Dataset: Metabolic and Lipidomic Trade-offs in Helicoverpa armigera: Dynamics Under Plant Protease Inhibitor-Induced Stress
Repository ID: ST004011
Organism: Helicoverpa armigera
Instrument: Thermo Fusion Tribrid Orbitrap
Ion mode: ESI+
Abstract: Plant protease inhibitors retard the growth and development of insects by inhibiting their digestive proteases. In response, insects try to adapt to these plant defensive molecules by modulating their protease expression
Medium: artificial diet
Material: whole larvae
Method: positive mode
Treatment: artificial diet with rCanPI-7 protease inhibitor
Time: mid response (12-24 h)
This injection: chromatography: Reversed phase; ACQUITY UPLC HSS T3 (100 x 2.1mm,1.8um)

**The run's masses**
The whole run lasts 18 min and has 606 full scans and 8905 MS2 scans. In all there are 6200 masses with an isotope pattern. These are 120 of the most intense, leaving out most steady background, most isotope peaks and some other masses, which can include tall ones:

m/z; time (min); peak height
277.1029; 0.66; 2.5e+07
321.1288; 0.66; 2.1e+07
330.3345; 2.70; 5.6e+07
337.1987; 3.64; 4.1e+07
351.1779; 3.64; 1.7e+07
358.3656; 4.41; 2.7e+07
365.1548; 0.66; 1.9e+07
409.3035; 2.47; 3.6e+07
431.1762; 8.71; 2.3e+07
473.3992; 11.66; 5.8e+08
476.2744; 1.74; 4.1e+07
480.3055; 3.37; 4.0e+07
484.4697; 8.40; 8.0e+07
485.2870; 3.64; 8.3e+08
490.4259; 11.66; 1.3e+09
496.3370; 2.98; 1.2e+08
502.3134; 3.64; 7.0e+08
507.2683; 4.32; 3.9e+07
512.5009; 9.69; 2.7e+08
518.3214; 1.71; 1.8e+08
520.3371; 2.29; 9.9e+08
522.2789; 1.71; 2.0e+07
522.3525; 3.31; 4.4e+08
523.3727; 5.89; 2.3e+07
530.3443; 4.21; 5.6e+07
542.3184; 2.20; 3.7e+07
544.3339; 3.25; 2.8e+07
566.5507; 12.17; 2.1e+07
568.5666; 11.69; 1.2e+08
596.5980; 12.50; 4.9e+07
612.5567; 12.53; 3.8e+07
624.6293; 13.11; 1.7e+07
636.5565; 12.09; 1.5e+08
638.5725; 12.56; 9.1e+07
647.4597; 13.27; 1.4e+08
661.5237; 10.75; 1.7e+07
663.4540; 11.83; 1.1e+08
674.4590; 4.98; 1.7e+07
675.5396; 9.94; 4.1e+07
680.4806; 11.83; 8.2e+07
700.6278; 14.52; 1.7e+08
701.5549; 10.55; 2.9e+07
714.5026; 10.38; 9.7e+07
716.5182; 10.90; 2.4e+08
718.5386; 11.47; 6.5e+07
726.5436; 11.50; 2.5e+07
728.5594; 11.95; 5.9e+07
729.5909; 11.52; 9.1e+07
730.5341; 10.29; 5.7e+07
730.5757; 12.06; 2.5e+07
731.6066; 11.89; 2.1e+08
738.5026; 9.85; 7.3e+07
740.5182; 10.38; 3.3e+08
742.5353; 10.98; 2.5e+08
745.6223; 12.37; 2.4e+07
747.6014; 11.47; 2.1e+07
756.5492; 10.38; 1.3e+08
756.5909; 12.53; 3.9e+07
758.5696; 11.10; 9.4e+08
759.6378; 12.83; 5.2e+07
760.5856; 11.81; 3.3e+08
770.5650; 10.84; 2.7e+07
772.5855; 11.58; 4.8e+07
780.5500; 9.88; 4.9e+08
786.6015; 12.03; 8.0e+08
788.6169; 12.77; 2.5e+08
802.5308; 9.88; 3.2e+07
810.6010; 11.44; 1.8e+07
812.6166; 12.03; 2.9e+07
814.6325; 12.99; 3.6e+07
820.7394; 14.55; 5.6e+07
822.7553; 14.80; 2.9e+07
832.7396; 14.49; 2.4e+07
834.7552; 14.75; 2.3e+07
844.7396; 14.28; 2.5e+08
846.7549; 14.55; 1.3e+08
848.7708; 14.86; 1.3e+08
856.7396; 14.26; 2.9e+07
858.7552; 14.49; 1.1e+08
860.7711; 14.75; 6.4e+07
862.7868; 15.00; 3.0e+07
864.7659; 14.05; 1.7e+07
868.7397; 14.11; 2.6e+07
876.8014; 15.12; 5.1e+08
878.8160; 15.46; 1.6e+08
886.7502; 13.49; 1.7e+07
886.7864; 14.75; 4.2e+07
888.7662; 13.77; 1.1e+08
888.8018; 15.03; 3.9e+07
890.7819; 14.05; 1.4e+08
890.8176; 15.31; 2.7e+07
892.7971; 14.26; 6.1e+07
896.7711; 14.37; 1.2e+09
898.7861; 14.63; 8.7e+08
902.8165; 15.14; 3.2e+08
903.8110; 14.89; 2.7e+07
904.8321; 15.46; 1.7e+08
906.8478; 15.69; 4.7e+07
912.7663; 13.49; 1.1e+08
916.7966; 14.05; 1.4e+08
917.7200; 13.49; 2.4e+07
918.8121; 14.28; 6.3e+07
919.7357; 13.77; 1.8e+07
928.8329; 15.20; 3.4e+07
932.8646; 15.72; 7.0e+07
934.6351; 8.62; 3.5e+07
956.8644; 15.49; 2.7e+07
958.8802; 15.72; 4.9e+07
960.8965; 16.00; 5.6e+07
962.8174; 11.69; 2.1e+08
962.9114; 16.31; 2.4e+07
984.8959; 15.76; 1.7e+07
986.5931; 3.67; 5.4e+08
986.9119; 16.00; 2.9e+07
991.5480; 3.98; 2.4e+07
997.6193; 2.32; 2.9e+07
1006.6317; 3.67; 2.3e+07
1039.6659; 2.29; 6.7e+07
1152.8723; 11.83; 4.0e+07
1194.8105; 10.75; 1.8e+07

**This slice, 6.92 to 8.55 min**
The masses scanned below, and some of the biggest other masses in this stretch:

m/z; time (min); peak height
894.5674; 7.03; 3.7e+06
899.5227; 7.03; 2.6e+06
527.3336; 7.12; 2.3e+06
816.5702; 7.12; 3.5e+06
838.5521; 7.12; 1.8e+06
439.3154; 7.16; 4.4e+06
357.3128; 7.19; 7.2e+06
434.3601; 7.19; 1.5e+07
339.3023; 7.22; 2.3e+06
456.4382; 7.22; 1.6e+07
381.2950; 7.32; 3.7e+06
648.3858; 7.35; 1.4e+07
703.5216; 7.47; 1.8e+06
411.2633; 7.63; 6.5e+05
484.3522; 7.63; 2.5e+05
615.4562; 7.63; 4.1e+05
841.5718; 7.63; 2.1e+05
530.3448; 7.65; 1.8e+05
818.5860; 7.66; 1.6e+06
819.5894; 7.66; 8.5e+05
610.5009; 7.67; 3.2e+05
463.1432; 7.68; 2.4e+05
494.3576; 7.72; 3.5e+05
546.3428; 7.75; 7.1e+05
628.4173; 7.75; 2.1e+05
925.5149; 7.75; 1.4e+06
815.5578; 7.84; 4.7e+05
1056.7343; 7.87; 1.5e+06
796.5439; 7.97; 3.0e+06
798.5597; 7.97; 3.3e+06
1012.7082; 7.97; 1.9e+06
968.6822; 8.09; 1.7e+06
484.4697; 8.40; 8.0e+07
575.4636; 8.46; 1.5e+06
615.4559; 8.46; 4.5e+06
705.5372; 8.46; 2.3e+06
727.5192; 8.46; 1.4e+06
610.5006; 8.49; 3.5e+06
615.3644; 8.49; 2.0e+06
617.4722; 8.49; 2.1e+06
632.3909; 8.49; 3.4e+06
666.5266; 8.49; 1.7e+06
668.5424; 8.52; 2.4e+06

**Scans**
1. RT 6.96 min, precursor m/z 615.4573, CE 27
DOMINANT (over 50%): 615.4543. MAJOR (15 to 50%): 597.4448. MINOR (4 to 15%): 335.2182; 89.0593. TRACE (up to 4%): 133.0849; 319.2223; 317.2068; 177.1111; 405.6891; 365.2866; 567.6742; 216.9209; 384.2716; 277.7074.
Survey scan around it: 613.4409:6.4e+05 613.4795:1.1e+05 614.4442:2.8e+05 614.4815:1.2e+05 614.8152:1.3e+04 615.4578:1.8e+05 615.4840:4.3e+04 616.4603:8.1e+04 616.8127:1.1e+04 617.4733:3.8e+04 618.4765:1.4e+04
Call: Precursor loses H2O to 597.4448. Small ions: 89.0593 C4H9O2+. Ranked ion formulas (unconfirmed): C33H63N2O8+, score 0.37.

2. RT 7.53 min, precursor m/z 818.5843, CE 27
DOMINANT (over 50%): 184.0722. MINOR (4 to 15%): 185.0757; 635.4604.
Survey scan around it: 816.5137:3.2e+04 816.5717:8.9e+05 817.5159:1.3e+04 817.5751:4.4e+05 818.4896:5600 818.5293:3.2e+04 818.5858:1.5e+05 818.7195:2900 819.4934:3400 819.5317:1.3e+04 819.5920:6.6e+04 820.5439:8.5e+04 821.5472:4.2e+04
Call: Likely the lipid PC 36:2;O2 (C44H84NO10P, [M+H]+). A better scan would help confirm this.
Fragment ions: 184.0722 C5H15NO4P+; 635.4604 C34H68O8P+

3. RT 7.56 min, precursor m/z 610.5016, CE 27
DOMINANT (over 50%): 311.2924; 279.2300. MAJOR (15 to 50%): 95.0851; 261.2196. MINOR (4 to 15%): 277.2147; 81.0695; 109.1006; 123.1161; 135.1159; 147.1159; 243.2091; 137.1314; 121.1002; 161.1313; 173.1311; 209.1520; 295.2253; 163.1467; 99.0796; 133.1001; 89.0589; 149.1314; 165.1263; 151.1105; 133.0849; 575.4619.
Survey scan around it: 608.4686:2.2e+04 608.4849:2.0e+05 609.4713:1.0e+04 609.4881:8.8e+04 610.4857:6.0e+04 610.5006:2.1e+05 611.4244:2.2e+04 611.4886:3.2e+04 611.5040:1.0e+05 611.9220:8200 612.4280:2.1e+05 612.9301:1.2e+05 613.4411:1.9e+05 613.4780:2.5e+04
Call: Best ion formula, uncertain: C36H68NO6+.
Fragment ions: 81.0695 C6H9+; 95.0851 C7H11+; 99.0796 C6H11O+; 109.1006 C8H13+; 121.1002 C9H13+; 123.1161 C9H15+; 133.1001 C10H13+; 135.1159 C10H15+; 137.1314 C10H17+; 147.1159 C11H15+; 149.1314 C11H17+; 151.1105 C10H15O+; 161.1313 C12H17+; 163.1467 C12H19+; 165.1263 C11H17O+; 173.1311 C13H17+; 209.1520 C13H21O2+; 243.2091 C18H27+; 261.2196 C18H29O+; 277.2147 C18H29O2+; 279.2300 C18H31O2+; 295.2253 C18H31O3+; 311.2924 C20H39O2+; 575.4619 C36H63O5+ (loss of H2O + NH3)

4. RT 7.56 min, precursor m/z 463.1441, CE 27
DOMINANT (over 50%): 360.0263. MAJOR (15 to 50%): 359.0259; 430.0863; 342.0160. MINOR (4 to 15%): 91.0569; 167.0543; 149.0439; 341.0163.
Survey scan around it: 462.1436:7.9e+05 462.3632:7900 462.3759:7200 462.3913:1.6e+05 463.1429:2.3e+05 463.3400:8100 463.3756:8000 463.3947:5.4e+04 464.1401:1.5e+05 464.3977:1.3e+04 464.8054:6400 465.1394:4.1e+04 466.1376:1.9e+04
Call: Reads as siloxane background ion. A better scan would help confirm this.

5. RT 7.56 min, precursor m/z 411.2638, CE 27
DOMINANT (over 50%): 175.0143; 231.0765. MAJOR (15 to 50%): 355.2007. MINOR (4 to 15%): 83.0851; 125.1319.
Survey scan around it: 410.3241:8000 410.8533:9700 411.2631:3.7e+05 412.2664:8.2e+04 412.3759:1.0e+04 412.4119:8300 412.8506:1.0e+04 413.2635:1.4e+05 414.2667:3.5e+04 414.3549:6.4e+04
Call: Precursor loses C4H8 to 355.2007. Small ions: 125.1319 C9H17+, 83.0851 C6H11+. Ranked ion formulas (unconfirmed): C25H35N2O3+, score 0.49; C24H40ClO3+, score 0.14.

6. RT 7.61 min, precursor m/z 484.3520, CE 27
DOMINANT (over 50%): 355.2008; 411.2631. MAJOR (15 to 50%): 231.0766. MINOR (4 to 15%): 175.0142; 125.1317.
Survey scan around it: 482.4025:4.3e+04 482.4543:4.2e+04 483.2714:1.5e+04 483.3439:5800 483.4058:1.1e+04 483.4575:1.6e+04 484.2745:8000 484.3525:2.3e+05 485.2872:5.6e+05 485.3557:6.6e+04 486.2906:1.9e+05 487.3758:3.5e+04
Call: Small ions: 125.1317 C9H17+. Ranked ion formulas (unconfirmed): C29H46N3O3+, score 0.20.

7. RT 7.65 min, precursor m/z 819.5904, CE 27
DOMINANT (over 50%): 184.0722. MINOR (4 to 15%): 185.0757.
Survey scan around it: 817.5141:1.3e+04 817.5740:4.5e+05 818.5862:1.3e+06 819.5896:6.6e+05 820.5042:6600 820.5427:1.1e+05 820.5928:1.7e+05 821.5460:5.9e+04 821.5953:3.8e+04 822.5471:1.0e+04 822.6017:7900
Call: Likely the lipid PC 36:2;O2 (C44H84NO10P, [M+H]+). What was isolated is the M+1 isotope of that ion.

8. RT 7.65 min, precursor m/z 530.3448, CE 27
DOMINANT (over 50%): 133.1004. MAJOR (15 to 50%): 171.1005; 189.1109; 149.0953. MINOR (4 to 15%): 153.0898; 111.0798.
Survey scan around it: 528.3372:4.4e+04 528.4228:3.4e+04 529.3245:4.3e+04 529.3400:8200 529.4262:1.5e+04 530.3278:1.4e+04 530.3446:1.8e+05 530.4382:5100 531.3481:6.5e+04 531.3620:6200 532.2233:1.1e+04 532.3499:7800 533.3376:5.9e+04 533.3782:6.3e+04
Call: Likely formula C31H44O6 ([M+NH4]+, ion C31H48NO6+). Likely class: Benzene and substituted derivatives.
Fragment ions: 111.0798 C7H11O+; 133.1004 C10H13+; 149.0953 C10H13O+; 153.0898 C9H13O2+; 171.1005 C9H15O3+; 189.1109 C9H17O4+

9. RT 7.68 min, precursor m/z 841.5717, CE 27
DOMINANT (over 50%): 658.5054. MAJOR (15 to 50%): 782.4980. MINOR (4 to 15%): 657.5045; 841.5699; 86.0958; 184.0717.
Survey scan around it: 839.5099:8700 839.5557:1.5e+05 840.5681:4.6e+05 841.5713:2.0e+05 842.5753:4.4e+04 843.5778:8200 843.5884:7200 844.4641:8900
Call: Precursor loses C3H9N to 782.4980. Small ions: 86.0958 C5H12N+.

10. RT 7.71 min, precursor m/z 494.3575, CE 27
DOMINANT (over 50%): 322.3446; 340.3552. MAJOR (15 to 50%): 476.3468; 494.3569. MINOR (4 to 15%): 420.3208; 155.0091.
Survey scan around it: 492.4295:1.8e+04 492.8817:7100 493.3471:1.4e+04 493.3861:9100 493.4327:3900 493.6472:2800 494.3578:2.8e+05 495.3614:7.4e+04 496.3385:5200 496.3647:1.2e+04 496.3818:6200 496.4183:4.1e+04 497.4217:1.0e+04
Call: Likely the lipid LPE O-20:1 (C25H52NO6P, [M+H]+). A better scan would help confirm this.
Fragment ions: 155.0091 C3H8O5P+; 322.3446 C22H44N+; 340.3552 C22H46NO+; 420.3208 C22H47NO4P+ (loss of C3H6O2); 476.3468 C25H51NO5P+ (loss of H2O); 494.3569 precursor

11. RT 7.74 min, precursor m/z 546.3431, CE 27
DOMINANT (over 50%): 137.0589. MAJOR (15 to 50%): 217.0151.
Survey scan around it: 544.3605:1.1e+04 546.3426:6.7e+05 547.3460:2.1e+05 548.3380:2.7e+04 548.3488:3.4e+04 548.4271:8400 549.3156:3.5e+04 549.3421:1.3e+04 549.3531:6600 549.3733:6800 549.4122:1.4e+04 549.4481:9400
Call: Likely formula C28H48O7S ([M+NH4]+, ion C28H52NO7S+).
Fragment ions: 137.0589 C8H9O2+; 217.0151 C8H9O5S+

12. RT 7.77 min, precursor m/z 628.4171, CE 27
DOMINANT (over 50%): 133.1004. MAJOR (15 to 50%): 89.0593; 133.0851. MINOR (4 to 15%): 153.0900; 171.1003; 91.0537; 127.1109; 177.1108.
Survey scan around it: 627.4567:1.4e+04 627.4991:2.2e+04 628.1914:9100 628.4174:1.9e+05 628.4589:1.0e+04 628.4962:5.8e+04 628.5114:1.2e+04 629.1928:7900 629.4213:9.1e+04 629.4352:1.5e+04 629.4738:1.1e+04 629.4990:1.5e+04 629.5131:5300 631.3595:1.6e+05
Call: Small ions: 133.1004 C10H13+, 91.0537 C7H7+, 89.0593 C4H9O2+. Ranked ion formulas (unconfirmed): C30H63NO10P+, score 0.30.

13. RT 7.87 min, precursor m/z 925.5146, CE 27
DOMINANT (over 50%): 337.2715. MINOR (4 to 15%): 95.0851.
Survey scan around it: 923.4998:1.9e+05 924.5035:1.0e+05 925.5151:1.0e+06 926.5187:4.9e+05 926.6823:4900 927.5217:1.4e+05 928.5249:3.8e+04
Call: [M+H]+ of C45H82O15P2; probably DLCL 36:4, CCCCCC=CC=CCCCCCCCCC(=O)OCC(O)COP(=O)(O)OCC(O)COP(=O)(O)OCC(O)COC(=O)CCCCCCCCC=CC=CCCCCC or a near isomer. Likely class: Glycerophospholipids.
Fragment ions: 95.0851 C7H11+; 337.2715 C21H37O3+
Possible structures for C45H82O15P2 [M+H]+ (probability): DLCL 36:4, CCCCCC=CC=CCCCCCCCCC(=O)OCC(O)COP(=O)(O)OCC(O)COP(=O)(O)OCC(O)COC(=O)CCCCCCCCC=CC=CCCCCC (40%); not listed (60%)

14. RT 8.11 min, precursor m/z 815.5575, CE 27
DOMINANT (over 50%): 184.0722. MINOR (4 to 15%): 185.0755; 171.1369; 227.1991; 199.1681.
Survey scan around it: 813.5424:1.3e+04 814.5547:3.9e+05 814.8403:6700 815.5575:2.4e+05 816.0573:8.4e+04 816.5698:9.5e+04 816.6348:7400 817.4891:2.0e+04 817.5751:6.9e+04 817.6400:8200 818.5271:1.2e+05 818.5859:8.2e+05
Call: Best ion formula, uncertain: C44H81NO10P+. What was isolated is the M+1 isotope of that ion.

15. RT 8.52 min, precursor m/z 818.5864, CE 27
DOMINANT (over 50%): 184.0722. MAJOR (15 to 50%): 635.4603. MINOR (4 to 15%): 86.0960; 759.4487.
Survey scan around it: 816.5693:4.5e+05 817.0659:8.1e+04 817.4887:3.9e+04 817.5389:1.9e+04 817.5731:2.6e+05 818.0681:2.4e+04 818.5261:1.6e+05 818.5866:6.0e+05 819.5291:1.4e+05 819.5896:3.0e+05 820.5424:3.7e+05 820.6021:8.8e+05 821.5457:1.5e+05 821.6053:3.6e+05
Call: Likely the lipid PC 36:2;O2 (C44H84NO10P, [M+H]+). A better scan would help confirm this.
Fragment ions: 86.0960 C5H12N+; 184.0722 C5H15NO4P+; 635.4603 C34H68O8P+

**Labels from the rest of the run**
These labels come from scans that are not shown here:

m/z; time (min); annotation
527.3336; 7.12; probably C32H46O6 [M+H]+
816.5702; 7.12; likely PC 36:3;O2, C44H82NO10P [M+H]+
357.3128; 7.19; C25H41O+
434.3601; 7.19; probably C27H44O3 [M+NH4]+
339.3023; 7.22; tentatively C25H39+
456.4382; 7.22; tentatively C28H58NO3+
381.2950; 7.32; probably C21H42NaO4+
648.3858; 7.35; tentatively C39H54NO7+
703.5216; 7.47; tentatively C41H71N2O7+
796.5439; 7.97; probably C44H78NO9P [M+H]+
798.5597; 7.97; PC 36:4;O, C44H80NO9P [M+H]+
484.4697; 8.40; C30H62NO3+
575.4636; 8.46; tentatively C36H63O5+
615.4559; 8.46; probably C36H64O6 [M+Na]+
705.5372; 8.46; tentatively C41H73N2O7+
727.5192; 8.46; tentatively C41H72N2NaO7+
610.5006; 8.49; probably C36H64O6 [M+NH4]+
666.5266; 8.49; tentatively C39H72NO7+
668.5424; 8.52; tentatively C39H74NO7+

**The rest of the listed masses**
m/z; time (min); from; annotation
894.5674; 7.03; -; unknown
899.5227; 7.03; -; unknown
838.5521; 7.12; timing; probably [M+Na]+ of the molecule that gives 816.5702 (likely PC 36:3;O2)
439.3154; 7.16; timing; probably [M+Na]+ of the molecule that gives 434.3601 (C27H44O3)
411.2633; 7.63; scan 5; unknown
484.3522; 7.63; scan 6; unknown
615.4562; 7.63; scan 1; unknown
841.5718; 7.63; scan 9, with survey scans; probably an isotope peak of 840.5683
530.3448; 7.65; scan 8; probably C31H44O6 [M+NH4]+
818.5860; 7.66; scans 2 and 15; likely PC 36:2;O2, C44H84NO10P [M+H]+
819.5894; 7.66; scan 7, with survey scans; probably an isotope peak of 818.5860
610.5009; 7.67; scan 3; tentatively C36H68NO6+
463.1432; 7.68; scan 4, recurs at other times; probably a siloxane background ion (perhaps background, or a peak's tail)
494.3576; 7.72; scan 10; likely LPE O-20:1, C25H52NO6P [M+H]+
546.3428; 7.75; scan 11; probably C28H48O7S [M+NH4]+
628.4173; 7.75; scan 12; unknown
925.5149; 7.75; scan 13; likely DLCL 36:4 or an isomer, C45H82O15P2 [M+H]+
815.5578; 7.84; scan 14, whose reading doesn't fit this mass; unknown
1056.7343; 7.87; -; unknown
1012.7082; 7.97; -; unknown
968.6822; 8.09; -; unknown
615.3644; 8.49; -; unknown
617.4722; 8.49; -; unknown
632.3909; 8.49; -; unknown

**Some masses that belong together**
- At 7.12 min, 2 masses probably come from one molecule, likely PC 36:3;O2 (C44H82NO10P): 816.5702 [M+H]+ and 838.5521 [M+Na]+.
- At 7.19 min, 2 masses probably come from one molecule, C27H44O3: 434.3601 [M+NH4]+ and 439.3154 [M+Na]+.